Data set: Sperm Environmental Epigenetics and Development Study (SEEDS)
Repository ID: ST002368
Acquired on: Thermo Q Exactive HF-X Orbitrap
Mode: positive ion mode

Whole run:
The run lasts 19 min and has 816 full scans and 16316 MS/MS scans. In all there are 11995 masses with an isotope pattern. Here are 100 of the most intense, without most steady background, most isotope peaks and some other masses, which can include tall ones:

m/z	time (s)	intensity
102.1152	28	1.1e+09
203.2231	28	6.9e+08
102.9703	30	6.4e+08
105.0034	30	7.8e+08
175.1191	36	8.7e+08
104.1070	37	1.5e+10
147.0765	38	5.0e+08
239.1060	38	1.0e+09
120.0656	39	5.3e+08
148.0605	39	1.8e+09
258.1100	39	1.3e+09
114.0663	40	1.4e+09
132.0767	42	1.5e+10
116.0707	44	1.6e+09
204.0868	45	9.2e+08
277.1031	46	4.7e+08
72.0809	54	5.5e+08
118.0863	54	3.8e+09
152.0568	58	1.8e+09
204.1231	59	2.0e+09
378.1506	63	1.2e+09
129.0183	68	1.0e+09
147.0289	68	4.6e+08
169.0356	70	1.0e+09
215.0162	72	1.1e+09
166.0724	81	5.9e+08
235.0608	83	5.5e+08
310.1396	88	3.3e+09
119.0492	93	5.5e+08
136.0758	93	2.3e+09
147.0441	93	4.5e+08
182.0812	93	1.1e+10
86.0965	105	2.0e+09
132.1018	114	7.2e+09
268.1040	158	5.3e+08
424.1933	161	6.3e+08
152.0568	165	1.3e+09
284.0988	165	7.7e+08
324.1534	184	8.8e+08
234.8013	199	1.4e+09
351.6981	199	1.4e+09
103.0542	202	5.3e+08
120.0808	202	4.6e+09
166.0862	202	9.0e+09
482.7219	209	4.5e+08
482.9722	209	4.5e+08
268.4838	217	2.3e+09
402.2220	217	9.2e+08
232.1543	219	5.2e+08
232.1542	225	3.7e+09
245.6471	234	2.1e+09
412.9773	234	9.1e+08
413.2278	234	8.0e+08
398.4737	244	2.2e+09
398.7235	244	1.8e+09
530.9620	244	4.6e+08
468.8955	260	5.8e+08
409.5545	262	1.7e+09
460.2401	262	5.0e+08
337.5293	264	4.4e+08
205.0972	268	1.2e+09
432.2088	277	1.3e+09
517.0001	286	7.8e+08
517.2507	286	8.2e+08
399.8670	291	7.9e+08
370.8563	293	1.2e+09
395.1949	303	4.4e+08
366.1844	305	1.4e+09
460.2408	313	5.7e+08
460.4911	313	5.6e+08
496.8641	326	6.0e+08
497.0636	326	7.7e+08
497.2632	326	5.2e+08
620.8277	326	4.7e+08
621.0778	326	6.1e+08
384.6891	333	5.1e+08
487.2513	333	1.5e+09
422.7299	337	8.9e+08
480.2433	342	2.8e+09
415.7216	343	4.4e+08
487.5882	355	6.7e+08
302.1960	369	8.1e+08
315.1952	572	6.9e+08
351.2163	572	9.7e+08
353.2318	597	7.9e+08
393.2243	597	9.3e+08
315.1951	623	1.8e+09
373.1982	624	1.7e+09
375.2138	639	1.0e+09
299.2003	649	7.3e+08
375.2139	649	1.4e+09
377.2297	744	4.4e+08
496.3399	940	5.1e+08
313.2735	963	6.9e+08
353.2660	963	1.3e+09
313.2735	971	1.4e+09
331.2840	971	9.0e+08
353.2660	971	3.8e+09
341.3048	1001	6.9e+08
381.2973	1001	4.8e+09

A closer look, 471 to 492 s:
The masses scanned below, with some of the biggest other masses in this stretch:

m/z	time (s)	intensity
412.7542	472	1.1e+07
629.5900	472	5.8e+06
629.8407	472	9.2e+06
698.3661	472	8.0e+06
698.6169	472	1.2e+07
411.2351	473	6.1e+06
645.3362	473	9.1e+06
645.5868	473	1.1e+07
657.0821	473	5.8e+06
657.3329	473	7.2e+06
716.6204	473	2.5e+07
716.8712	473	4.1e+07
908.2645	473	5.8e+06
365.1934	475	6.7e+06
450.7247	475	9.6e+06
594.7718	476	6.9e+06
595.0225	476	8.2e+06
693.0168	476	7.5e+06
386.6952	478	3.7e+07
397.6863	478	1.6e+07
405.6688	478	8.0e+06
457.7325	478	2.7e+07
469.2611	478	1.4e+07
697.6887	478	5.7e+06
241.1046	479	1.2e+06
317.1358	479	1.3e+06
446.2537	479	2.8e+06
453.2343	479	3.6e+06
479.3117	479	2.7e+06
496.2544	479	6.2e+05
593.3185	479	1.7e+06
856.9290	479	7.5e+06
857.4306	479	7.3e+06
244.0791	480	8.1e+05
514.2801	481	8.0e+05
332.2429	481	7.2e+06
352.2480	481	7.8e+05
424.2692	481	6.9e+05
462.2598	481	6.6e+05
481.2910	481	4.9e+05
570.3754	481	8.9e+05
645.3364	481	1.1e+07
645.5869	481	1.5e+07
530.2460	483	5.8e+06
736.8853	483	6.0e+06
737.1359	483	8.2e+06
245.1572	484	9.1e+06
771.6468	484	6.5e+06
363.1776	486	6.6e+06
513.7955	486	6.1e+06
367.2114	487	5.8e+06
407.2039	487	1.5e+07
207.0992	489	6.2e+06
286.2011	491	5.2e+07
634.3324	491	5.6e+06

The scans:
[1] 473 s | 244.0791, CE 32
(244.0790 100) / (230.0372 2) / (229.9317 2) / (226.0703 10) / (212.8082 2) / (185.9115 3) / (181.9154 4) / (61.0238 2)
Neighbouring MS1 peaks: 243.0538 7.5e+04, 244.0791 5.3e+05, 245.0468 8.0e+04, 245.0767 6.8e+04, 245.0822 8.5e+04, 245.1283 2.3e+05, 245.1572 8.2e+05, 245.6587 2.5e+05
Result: Composition C8H15NNaO6+; not identified further. This scan alone may not settle the call.

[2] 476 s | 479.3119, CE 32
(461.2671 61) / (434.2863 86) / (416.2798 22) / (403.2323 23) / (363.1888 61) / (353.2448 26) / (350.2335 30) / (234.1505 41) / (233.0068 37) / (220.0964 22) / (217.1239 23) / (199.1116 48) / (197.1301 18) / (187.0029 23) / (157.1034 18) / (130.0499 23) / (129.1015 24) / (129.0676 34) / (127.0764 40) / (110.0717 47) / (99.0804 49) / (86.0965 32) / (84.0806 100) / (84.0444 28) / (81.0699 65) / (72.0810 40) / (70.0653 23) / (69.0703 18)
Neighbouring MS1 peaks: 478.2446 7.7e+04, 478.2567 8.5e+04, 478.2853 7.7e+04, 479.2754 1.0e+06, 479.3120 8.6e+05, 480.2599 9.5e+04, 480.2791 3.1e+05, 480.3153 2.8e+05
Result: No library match. No formula scored well. Small ions: 130.0499 C5H8NO3+, 110.0717 C5H8N3+, 99.0804 C6H11O+, 86.0965 C5H12N+, 84.0806 C5H10N+, 84.0444 C4H6NO+, 81.0699 C6H9+, 72.0810 C4H10N+, 70.0653 C4H8N+, 69.0703 C5H9+. Commonly read as 110.0717 (histidine immonium), 86.0965 (leucine or isoleucine immonium), 84.0806 (lysine or pipecolate immonium), though other structures fit. The spectrum may be mixed.

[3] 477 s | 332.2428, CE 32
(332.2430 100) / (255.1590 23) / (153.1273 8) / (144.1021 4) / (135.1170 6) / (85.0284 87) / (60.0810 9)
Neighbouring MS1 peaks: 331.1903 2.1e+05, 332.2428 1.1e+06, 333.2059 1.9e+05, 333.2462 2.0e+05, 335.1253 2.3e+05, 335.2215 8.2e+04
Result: Level 3: CAR 10:0;O | C17H33NO5 | [M+H]+.
Peak formulas, by exact mass:
- m/z 332.2430 precursor
- m/z 255.1590 C14H23O4+
- m/z 153.1273 C10H17O+ loss of C7H17NO4
- m/z 144.1021 C7H14NO2+ loss of C10H20O3
- m/z 135.1170 C10H15+
- m/z 85.0284 C4H5O2+
- m/z 60.0810 C3H10N+

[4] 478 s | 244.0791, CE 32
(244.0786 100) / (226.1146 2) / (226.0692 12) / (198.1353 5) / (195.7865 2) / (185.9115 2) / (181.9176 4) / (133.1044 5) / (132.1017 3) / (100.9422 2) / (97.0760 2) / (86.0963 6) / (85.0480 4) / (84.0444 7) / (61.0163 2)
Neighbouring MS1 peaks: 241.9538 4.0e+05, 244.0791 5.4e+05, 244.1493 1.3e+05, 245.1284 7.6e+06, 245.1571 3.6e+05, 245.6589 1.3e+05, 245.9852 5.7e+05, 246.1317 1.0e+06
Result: C8H15NNaO6+; most likely C8H15NO6 as [M+Na]+. No structure assigned. Estimated probability 0.92.
Peak formulas, by exact mass:
- m/z 244.0786 precursor
- m/z 226.0692 C8H13NNaO5+ loss of H2O
- m/z 132.1017 C6H14NO2+ loss of C2HNaO4
- m/z 86.0963 C5H12N+ loss of C3H3NaO6
- m/z 84.0444 C4H6NO+ loss of C4H9NaO5

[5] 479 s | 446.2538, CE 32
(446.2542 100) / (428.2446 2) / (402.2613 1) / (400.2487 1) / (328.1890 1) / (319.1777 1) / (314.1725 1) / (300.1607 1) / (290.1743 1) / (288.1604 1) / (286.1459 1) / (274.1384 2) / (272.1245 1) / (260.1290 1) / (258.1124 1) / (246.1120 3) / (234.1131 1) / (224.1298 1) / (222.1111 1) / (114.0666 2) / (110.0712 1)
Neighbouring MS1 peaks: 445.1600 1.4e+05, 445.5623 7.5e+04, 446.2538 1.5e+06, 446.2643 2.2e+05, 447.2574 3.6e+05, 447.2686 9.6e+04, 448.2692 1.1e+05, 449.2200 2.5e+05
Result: Tentative composition C25H36NO6+. Estimated probability 0.70.
Peak formulas, by exact mass:
- m/z 446.2542 precursor
- m/z 428.2446 C25H34NO5+ loss of H2O
- m/z 400.2487 C24H34NO4+ loss of CH2O2
- m/z 328.1890 C17H28O6+•
- m/z 319.1777 C18H25NO4+•
- m/z 314.1725 C16H26O6+•
- m/z 300.1607 C18H22NO3+ loss of C7H14O3
- m/z 290.1743 C17H24NO3+ loss of C8H12O3
- m/z 288.1604 C17H22NO3+ loss of C8H14O3
- m/z 260.1290 C15H18NO3+ loss of C10H18O3
- m/z 258.1124 C15H16NO3+ loss of C10H20O3
- m/z 246.1120 C14H16NO3+
- m/z 234.1131 C13H16NO3+

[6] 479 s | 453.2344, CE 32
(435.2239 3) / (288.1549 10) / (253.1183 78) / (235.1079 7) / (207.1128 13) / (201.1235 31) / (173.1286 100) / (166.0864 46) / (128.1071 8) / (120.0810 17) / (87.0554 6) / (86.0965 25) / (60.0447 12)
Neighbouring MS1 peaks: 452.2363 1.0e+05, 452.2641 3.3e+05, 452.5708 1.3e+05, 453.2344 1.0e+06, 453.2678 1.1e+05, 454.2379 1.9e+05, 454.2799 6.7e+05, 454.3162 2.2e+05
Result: C21H33N4O7+; most likely C21H32N4O7 as [M+H]+. No structure assigned. Estimated probability 1.00. Class: Polypeptides.
Ranked candidates for C21H32N4O7 [M+H]+:
- CCC(C)C(NC(=O)C(N)CO)C(=O)NC(CO)C(=O)NC(Cc1ccccc1)C(=O)O (in silico), p=15%
- CC(C)CC(NC(=O)C(N)CO)C(=O)NC(CO)C(=O)NC(Cc1ccccc1)C(=O)O (in silico), p=3%
- not listed, p=82%
Peak formulas, by exact mass:
- m/z 288.1549 C12H22N3O5+ loss of C9H11NO2
- m/z 253.1183 C12H17N2O4+
- m/z 235.1079 C12H15N2O3+
- m/z 207.1128 C11H15N2O2+
- m/z 201.1235 C9H17N2O3+
- m/z 173.1286 C8H17N2O2+
- m/z 166.0864 C9H12NO2+
- m/z 128.1071 C7H14NO+
- m/z 120.0810 C8H10N+
- m/z 87.0554 C3H7N2O+
- m/z 86.0965 C5H12N+
- m/z 60.0447 C2H6NO+

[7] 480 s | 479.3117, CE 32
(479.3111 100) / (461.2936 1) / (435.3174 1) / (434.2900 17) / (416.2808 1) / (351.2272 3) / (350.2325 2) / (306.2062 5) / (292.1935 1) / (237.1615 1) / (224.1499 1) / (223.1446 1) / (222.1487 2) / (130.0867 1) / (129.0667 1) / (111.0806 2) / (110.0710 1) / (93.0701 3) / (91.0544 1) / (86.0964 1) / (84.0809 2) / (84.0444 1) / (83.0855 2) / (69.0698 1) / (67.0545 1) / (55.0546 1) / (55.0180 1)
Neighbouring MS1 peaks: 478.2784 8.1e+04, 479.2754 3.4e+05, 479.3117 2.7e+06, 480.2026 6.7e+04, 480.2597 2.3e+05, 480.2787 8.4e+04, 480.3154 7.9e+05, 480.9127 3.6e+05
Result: Tentative composition C26H43N2O6+. This scan alone may not settle the call. Estimated probability 0.87.
Peak formulas, by exact mass:
- m/z 479.3111 precursor
- m/z 434.2900 C25H40NO5+ loss of CH3NO
- m/z 416.2808 C25H38NO4+ loss of CH5NO2
- m/z 351.2272 C19H31N2O4+ loss of C7H12O2
- m/z 350.2325 C20H32NO4+ loss of C6H11NO2
- m/z 306.2062 C18H28NO3+ loss of C8H15NO3
- m/z 224.1499 C9H22NO5+
- m/z 223.1446 C12H19N2O2+
- m/z 222.1487 C13H20NO2+
- m/z 129.0667 C5H9N2O2+
- m/z 111.0806 C7H11O+
- m/z 93.0701 C7H9+
- m/z 84.0809 C5H10N+
- m/z 83.0855 C6H11+
- m/z 67.0545 C5H7+
- m/z 55.0546 C4H7+
- m/z 55.0180 C3H3O+

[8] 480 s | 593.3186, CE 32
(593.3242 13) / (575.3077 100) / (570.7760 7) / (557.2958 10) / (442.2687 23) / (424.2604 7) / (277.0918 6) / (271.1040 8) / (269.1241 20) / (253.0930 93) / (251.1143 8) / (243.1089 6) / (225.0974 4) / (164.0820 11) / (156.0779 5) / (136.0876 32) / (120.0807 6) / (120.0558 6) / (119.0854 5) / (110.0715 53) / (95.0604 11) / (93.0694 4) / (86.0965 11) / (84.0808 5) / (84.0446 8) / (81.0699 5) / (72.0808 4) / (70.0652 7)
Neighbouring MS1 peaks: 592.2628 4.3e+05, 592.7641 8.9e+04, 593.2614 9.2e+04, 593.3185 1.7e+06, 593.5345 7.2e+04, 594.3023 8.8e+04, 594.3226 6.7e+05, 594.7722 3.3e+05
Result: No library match. Ranked ion formulas (unconfirmed): C29H45N4O9+ 0.55. The first would be C29H44N4O9 as [M+H]+. Under C29H45N4O9+: assigned product ions: 575.3077 C29H43N4O8+, 557.2958 C29H41N4O7+, 424.2604 C25H34N3O3+, 277.0918 C11H17O8+, 271.1040 C10H15N4O5+, 251.1143 C11H15N4O3+, 243.1089 C9H15N4O4+, 225.0974 C8H17O7+, 164.0820 C8H10N3O+, 136.0876 C7H10N3+, 120.0807 C8H10N+, 120.0558 C6H6N3+, 119.0854 C9H11+, 110.0715 C5H8N3+, 95.0604 C5H7N2+, 86.0965 C5H12N+, 84.0808 C5H10N+, 84.0446 C4H6NO+, 81.0699 C6H9+, 72.0808 C4H10N+, 70.0652 C4H8N+. Neutral losses: H2O to 575.3077.

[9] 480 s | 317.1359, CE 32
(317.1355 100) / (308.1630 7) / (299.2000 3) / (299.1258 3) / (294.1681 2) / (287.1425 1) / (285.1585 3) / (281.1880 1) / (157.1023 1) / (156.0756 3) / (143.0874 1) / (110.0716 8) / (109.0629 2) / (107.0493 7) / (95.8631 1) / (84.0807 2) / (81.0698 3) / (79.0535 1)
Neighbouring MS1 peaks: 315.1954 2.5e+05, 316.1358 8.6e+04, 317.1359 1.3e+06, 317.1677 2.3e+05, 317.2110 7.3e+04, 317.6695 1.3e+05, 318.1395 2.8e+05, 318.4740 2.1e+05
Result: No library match. No formula scored well. Neutral losses: H2O to 299.1258. Small ions: 110.0716 C5H8N3+, 107.0493 C7H7O+, 84.0807 C5H10N+, 81.0698 C6H9+. Commonly read as 110.0716 (histidine immonium), 84.0807 (lysine or pipecolate immonium), though other structures fit.

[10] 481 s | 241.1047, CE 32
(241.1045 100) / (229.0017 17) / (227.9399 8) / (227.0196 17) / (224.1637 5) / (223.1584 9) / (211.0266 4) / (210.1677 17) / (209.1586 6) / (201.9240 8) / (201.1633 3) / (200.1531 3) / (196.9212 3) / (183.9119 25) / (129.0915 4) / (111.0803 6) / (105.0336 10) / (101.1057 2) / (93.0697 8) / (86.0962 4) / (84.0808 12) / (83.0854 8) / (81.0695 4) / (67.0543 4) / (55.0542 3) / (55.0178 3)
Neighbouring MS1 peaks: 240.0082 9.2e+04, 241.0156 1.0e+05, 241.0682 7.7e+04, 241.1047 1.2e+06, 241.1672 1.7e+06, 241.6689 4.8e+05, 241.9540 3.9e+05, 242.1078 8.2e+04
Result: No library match. No formula scored well. Small ions: 129.0915 C7H13O2+, 111.0803 C7H11O+, 86.0962 C5H12N+, 84.0808 C5H10N+, 83.0854 C6H11+, 81.0695 C6H9+, 67.0543 C5H7+, 55.0542 C4H7+, 55.0178 C3H3O+. Commonly read as 86.0962 (leucine or isoleucine immonium), 84.0808 (lysine or pipecolate immonium), though other structures fit. The spectrum may be mixed.

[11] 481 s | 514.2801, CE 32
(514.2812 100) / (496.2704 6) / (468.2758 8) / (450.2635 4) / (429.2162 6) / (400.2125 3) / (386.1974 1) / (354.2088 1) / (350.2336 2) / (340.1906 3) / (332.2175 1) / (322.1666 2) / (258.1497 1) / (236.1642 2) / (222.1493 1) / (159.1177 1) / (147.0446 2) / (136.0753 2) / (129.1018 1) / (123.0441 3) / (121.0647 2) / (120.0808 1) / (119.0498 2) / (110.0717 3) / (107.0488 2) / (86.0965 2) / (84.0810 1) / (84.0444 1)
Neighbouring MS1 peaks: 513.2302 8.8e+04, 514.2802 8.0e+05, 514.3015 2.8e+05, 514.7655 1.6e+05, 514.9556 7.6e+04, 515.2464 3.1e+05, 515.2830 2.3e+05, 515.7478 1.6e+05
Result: Tentative composition C29H40NO7+. Estimated probability 0.77.
Peak formulas, by exact mass:
- m/z 514.2812 precursor
- m/z 496.2704 C29H38NO6+ loss of H2O
- m/z 468.2758 C28H38NO5+ loss of CH2O2
- m/z 450.2635 C28H36NO4+ loss of CH2O2 + H2O
- m/z 429.2162 C24H31NO6+•
- m/z 400.2125 C23H30NO5+ loss of C6H10O2
- m/z 386.1974 C22H28NO5+ loss of C7H12O2
- m/z 350.2336 C20H32NO4+ loss of C9H8O3
- m/z 340.1906 C21H26NO3+ loss of C8H14O4
- m/z 258.1497 C16H20NO2+
- m/z 236.1642 C14H22NO2+
- m/z 222.1493 C13H20NO2+
- m/z 159.1177 C12H15+
- m/z 147.0446 C9H7O2+
- m/z 136.0753 C8H10NO+
- m/z 123.0441 C7H7O2+
- m/z 121.0647 C8H9O+
- m/z 120.0808 C8H10N+
- m/z 119.0498 C8H7O+
- m/z 107.0488 C7H7O+
- m/z 86.0965 C5H12N+
- m/z 84.0810 C5H10N+
- m/z 84.0444 C4H6NO+

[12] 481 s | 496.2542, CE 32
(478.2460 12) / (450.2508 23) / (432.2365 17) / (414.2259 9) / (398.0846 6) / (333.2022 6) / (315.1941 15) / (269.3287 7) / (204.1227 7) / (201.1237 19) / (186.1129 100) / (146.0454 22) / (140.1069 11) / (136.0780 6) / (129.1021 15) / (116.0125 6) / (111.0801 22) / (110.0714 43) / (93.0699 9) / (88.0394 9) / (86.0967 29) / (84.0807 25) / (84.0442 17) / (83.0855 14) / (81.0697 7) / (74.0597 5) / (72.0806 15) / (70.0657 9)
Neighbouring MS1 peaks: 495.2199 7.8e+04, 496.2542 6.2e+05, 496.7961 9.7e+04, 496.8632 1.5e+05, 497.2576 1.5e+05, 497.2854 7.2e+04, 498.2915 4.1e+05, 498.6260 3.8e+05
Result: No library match. Ranked ion formulas (unconfirmed): C26H34N5O5+ 0.09. Small ions: 140.1069 C8H14NO+, 129.1021 C6H13N2O+, 110.0714 C5H8N3+, 93.0699 C7H9+, 88.0394 C3H6NO2+, 86.0967 C5H12N+, 84.0807 C5H10N+, 84.0442 C4H6NO+, 83.0855 C6H11+, 81.0697 C6H9+, 74.0597 C3H8NO+, 72.0806 C4H10N+, 70.0657 C4H8N+. Commonly read as 110.0714 (histidine immonium), 86.0967 (leucine or isoleucine immonium), 84.0807 (lysine or pipecolate immonium), though other structures fit.

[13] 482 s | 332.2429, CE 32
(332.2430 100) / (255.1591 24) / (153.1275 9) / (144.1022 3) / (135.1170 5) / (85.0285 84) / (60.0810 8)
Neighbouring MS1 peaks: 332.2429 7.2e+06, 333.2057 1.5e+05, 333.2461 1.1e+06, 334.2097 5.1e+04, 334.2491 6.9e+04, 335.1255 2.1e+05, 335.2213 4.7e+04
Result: Level 3: CAR 10:0;O | C17H33NO5 | [M+H]+.
Peak formulas, by exact mass:
- m/z 332.2430 precursor
- m/z 255.1591 C14H23O4+
- m/z 153.1275 C10H17O+ loss of C7H17NO4
- m/z 135.1170 C10H15+
- m/z 85.0285 C4H5O2+
- m/z 60.0810 C3H10N+

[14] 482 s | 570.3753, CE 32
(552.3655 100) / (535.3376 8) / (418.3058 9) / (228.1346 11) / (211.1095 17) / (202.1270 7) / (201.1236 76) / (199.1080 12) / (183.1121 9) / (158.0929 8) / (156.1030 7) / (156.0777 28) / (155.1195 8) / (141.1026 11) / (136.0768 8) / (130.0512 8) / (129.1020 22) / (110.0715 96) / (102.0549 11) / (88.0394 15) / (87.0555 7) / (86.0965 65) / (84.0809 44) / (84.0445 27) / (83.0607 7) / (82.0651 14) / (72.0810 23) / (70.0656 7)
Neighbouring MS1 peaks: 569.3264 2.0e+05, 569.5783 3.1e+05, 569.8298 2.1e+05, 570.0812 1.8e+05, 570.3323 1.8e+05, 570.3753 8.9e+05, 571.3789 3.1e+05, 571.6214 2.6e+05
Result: Best formula C29H51N3O8 as [M+H]+; not identified further.
Peak formulas, by exact mass:
- m/z 552.3655 C29H50N3O7+ loss of H2O
- m/z 535.3376 C29H47N2O7+ loss of H2O + NH3
- m/z 418.3058 C24H40N3O3+ loss of C5H12O5
- m/z 228.1346 C10H18N3O3+
- m/z 201.1236 C9H17N2O3+
- m/z 199.1080 C9H15N2O3+
- m/z 183.1121 C9H15N2O2+
- m/z 158.0929 C6H12N3O2+
- m/z 156.1030 C8H14NO2+
- m/z 156.0777 C6H10N3O2+
- m/z 141.1026 C7H13N2O+
- m/z 129.1020 C6H13N2O+
- m/z 110.0715 C5H8N3+
- m/z 102.0549 C4H8NO2+
- m/z 88.0394 C3H6NO2+
- m/z 87.0555 C3H7N2O+
- m/z 86.0965 C5H12N+
- m/z 84.0809 C5H10N+
- m/z 84.0445 C4H6NO+
- m/z 83.0607 C4H7N2+
- m/z 82.0651 C5H8N+
- m/z 72.0810 C4H10N+
- m/z 70.0656 C4H8N+

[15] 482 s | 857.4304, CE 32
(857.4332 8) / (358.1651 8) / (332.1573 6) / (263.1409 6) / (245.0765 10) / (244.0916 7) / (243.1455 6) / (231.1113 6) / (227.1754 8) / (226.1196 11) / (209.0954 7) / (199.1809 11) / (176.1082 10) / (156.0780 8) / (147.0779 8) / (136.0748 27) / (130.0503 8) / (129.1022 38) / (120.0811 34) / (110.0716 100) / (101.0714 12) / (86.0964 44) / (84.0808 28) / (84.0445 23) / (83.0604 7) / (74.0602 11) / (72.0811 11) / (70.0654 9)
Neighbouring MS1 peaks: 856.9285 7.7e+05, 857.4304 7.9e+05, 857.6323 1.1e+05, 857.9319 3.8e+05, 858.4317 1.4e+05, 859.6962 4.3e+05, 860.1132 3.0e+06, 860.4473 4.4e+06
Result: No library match. No formula scored well. Small ions: 130.0503 C5H8NO3+, 129.1022 C6H13N2O+, 120.0811 C8H10N+, 110.0716 C5H8N3+, 101.0714 C4H9N2O+, 86.0964 C5H12N+, 84.0808 C5H10N+, 84.0445 C4H6NO+, 83.0604 C4H7N2+, 74.0602 C3H8NO+, 72.0811 C4H10N+, 70.0654 C4H8N+. Commonly read as 120.0811 (phenylalanine immonium), 110.0716 (histidine immonium), 86.0964 (leucine or isoleucine immonium), though other structures fit. The spectrum may be mixed.

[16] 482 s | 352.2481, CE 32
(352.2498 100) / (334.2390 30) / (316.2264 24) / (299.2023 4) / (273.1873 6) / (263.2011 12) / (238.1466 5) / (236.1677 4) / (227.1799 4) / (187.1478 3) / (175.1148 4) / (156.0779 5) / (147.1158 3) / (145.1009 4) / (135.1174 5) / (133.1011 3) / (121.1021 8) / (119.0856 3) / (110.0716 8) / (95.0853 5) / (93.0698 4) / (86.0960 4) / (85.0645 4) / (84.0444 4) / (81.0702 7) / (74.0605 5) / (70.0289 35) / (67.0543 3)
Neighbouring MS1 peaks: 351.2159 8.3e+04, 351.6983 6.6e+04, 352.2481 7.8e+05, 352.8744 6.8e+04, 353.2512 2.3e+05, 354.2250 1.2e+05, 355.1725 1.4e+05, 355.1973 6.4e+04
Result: Composition C20H34NO4+; not identified further. Estimated probability 0.98.
Peak formulas, by exact mass:
- m/z 352.2498 precursor
- m/z 334.2390 C20H32NO3+ loss of H2O
- m/z 316.2264 C20H30NO2+ loss of 2 H2O
- m/z 263.2011 C17H27O2+ loss of C3H7NO2
- m/z 227.1799 C17H23+
- m/z 187.1478 C14H19+ loss of C6H15NO4
- m/z 145.1009 C11H13+
- m/z 135.1174 C10H15+
- m/z 133.1011 C10H13+
- m/z 121.1021 C9H13+
- m/z 119.0856 C9H11+
- m/z 95.0853 C7H11+
- m/z 93.0698 C7H9+
- m/z 86.0960 C5H12N+
- m/z 85.0645 C5H9O+
- m/z 84.0444 C4H6NO+
- m/z 81.0702 C6H9+
- m/z 74.0605 C3H8NO+
- m/z 70.0289 C3H4NO+
- m/z 67.0543 C5H7+

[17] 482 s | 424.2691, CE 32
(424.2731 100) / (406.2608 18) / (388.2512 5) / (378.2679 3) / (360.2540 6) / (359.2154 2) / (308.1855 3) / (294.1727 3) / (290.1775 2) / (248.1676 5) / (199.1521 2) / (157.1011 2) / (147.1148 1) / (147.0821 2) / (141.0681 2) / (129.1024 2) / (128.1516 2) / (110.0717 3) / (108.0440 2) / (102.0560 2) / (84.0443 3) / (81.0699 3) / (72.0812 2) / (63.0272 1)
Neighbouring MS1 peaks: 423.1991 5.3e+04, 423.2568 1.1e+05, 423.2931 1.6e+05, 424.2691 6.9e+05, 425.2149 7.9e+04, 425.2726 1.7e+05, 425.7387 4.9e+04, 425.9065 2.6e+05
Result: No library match. No formula scored well. Neutral losses: CH2O2 + H2O to 360.2540. Small ions: 157.1011 C12H13+, 129.1024 C6H13N2O+, 110.0717 C5H8N3+, 84.0443 C4H6NO+, 81.0699 C6H9+, 72.0812 C4H10N+. Commonly read as 84.0443 (glutamate or glutamine fragment), though other structures fit.

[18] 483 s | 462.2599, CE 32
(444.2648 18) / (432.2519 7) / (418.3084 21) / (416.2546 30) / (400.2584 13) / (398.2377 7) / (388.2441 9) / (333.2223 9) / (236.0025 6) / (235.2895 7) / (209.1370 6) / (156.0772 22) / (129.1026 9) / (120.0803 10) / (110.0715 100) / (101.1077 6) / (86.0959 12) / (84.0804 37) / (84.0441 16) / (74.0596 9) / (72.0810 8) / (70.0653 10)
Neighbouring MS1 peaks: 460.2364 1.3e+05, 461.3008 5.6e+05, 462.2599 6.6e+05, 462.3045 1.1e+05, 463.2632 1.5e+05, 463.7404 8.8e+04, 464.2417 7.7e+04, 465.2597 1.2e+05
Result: Tentative composition C24H36N3O6+. Estimated probability 0.79.
Peak formulas, by exact mass:
- m/z 416.2546 C23H34N3O4+ loss of CH2O2
- m/z 400.2584 C23H34N3O3+ loss of CH2O3
- m/z 156.0772 C6H10N3O2+
- m/z 129.1026 C6H13N2O+
- m/z 120.0803 C8H10N+
- m/z 110.0715 C5H8N3+
- m/z 101.1077 C5H13N2+
- m/z 86.0959 C5H12N+
- m/z 84.0804 C5H10N+
- m/z 84.0441 C4H6NO+
- m/z 74.0596 C3H8NO+
- m/z 72.0810 C4H10N+
- m/z 70.0653 C4H8N+

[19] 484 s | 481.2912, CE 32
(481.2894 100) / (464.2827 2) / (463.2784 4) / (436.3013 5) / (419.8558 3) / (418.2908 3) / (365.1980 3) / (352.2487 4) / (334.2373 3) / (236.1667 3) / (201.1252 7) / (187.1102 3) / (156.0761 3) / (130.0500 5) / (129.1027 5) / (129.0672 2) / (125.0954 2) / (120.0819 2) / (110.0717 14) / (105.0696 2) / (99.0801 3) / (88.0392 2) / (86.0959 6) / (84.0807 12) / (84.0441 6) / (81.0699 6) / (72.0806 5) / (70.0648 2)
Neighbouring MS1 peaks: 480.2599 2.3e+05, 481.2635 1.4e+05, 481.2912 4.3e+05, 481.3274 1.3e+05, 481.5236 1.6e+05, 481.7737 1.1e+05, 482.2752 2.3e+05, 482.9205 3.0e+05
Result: Tentative composition C25H41N2O7+. This scan alone may not settle the call. Estimated probability 0.88. The spectrum may be mixed.
Peak formulas, by exact mass:
- m/z 481.2894 precursor
- m/z 365.1980 C23H27NO3+•
- m/z 352.2487 C20H34NO4+ loss of C5H7NO3
- m/z 334.2373 C20H32NO3+ loss of C5H9NO4
- m/z 130.0500 C5H8NO3+
- m/z 129.1027 C6H13N2O+
- m/z 125.0954 C8H13O+
- m/z 105.0696 C8H9+
- m/z 99.0801 C6H11O+
- m/z 88.0392 C3H6NO2+
- m/z 86.0959 C5H12N+
- m/z 84.0807 C5H10N+
- m/z 84.0441 C4H6NO+
- m/z 81.0699 C6H9+
- m/z 72.0806 C4H10N+
- m/z 70.0648 C4H8N+

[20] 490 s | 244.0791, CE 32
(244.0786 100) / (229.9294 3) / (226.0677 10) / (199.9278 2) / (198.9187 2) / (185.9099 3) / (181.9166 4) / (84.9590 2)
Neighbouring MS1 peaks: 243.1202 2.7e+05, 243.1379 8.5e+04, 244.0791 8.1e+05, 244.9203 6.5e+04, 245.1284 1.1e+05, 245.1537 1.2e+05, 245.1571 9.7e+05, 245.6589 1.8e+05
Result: Composition C8H15NNaO6+; not identified further.

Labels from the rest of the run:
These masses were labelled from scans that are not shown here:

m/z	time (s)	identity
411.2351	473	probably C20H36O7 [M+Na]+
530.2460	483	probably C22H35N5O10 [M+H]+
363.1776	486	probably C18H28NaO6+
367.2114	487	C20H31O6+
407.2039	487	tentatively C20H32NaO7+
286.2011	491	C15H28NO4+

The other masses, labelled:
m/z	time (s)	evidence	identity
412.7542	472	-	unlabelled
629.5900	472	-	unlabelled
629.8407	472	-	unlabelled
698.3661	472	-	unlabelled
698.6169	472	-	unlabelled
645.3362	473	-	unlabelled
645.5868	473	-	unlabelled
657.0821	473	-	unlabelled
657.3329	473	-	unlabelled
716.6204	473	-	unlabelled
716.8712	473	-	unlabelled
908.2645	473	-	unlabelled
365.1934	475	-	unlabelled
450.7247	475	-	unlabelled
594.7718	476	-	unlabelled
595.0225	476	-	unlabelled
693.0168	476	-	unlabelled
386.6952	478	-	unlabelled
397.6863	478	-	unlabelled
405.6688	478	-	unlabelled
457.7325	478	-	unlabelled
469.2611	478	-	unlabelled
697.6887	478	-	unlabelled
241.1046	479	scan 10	unlabelled
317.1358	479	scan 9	unlabelled
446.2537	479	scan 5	tentatively C25H36NO6+
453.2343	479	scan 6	probably C21H32N4O7 [M+H]+
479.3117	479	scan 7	tentatively C26H43N2O6+
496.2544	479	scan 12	unlabelled
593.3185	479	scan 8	unlabelled
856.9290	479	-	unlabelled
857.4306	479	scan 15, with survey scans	probably an isotope peak of 856.9290
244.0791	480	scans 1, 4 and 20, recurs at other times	probably C8H15NO6 [M+Na]+ (perhaps background, or a peak's tail)
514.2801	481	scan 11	tentatively C29H40NO7+
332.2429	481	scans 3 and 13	CAR 10:0;O, C17H33NO5 [M+H]+
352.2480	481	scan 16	C20H34NO4+
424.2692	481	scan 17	unlabelled
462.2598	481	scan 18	tentatively C24H36N3O6+
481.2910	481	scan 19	tentatively C25H41N2O7+ (the spectrum may be mixed)
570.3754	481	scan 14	probably C29H51N3O8 [M+H]+
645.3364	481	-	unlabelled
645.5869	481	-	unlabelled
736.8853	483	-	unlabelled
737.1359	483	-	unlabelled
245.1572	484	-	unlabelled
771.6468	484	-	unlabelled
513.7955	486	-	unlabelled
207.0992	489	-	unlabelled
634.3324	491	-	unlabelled